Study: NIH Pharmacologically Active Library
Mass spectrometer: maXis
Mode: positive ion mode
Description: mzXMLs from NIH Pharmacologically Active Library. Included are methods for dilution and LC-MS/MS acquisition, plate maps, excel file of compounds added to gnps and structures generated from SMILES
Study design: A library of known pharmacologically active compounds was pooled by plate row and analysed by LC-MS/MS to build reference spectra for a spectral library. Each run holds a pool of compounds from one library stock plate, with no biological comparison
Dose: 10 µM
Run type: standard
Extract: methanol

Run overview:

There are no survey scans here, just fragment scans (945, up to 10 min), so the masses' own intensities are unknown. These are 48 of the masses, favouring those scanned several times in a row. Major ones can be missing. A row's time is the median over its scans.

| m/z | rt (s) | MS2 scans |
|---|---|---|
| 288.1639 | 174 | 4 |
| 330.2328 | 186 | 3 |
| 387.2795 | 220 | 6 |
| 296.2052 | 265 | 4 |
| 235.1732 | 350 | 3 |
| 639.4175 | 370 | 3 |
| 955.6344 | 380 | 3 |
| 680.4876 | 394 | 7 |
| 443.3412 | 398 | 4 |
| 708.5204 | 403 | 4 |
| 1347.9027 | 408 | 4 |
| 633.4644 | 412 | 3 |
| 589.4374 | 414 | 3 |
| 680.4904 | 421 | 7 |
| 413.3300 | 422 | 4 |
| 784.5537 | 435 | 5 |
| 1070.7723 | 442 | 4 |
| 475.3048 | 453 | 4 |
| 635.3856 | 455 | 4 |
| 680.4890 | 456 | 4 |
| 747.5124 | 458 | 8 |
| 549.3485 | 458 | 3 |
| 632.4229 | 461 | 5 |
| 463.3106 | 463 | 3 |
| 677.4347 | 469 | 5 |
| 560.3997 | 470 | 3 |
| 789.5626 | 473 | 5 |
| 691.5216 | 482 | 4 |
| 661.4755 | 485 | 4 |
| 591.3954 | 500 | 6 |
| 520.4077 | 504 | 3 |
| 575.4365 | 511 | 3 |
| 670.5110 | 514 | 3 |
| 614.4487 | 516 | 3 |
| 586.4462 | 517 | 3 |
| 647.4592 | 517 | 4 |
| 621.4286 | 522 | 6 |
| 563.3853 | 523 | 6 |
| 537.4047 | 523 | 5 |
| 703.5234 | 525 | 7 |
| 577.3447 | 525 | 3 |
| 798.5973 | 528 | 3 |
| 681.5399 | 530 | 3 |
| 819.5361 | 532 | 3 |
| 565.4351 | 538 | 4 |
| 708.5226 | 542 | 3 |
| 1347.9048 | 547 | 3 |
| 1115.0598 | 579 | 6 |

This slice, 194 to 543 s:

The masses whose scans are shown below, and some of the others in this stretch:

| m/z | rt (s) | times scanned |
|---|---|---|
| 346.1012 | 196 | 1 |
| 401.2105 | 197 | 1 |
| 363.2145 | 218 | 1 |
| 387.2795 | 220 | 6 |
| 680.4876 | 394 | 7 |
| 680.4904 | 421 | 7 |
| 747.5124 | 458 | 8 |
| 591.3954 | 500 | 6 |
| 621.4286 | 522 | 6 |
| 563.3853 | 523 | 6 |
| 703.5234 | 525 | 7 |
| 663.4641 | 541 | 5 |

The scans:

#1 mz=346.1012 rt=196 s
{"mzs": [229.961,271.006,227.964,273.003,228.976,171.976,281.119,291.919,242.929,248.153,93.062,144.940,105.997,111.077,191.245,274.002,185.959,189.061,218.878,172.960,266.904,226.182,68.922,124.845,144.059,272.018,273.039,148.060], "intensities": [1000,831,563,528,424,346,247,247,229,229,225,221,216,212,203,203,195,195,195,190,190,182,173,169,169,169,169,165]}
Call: Ion formula probably C14H21ClN3O3S+. This scan alone may not settle the call. Some main peaks are unassigned, so the spectrum may be mixed.

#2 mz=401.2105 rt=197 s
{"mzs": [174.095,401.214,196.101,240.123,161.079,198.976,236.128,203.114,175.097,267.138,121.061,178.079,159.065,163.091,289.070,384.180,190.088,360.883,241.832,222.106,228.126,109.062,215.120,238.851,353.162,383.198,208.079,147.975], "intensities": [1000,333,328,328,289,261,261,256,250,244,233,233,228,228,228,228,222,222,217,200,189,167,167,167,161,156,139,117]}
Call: Ion formula probably C22H29N2O5+.
Assigned peaks:
  109.062 C2H9N2O3+
  121.061 C3H9N2O3+
  159.065 C7H11O4+
  161.079 C7H13O4+
  215.120 C13H15N2O+
  236.128 C13H18NO3+
  240.123 C12H18NO4+
  267.138 C18H19O2+
  383.198 C22H27N2O4+
  384.180 C22H26NO5+

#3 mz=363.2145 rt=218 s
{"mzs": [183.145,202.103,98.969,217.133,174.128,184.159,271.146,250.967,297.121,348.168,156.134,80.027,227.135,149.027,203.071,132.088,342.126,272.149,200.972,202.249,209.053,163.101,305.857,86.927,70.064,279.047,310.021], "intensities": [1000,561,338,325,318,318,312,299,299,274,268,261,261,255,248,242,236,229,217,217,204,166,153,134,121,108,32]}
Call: Ion formula probably C20H28N4NaO+. Another ion of the same compound would help confirm this.

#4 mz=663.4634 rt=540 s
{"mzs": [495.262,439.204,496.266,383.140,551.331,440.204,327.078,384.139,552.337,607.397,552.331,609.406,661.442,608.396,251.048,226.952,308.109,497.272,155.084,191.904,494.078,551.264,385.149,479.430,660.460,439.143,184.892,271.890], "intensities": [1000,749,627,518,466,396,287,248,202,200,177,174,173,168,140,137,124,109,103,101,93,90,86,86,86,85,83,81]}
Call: [M+H]+ of C42H63O4P, probably Tris(2,4-di-tert-butylphenyl)phosphate, CC(C)(C)c1ccc(OP(=O)(Oc2ccc(C(C)(C)C)cc2C(C)(C)C)Oc2ccc(C(C)(C)C)cc2C(C)(C)C)c(C(C)(C)C)c1. Likely class: Organic phosphoric acids and derivatives.
Assigned peaks:
  383.140 C22H24O4P+
  439.204 C26H32O4P+
  495.262 C30H40O4P+
  551.331 C34H48O4P+
  609.406 C38H58O4P+
Chance of each structure for C42H63O4P [M+H]+:
  Tris(2,4-di-tert-butylphenyl)phosphate, CC(C)(C)c1ccc(OP(=O)(Oc2ccc(C(C)(C)C)cc2C(C)(C)C)Oc2ccc(C(C)(C)C)cc2C(C)(C)C)c(C(C)(C)C)c1: 78%
  something else: 22%

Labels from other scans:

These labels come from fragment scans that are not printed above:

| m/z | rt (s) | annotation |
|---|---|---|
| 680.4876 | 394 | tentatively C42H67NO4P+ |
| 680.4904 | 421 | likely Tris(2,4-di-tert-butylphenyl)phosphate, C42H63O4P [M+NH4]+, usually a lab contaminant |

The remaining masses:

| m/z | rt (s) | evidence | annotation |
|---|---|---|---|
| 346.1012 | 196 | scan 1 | tentatively C14H21ClN3O3S+ (the spectrum may be mixed) |
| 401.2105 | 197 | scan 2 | tentatively C22H29N2O5+ |
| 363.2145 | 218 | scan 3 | tentatively C20H28N4NaO+ |
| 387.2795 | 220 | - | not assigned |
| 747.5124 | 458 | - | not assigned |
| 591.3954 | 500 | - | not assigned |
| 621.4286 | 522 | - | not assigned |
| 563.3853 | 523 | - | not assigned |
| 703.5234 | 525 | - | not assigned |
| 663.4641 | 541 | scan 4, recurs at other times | likely Tris(2,4-di-tert-butylphenyl)phosphate, C42H63O4P [M+H]+, usually a lab contaminant (perhaps background, or a peak's tail) |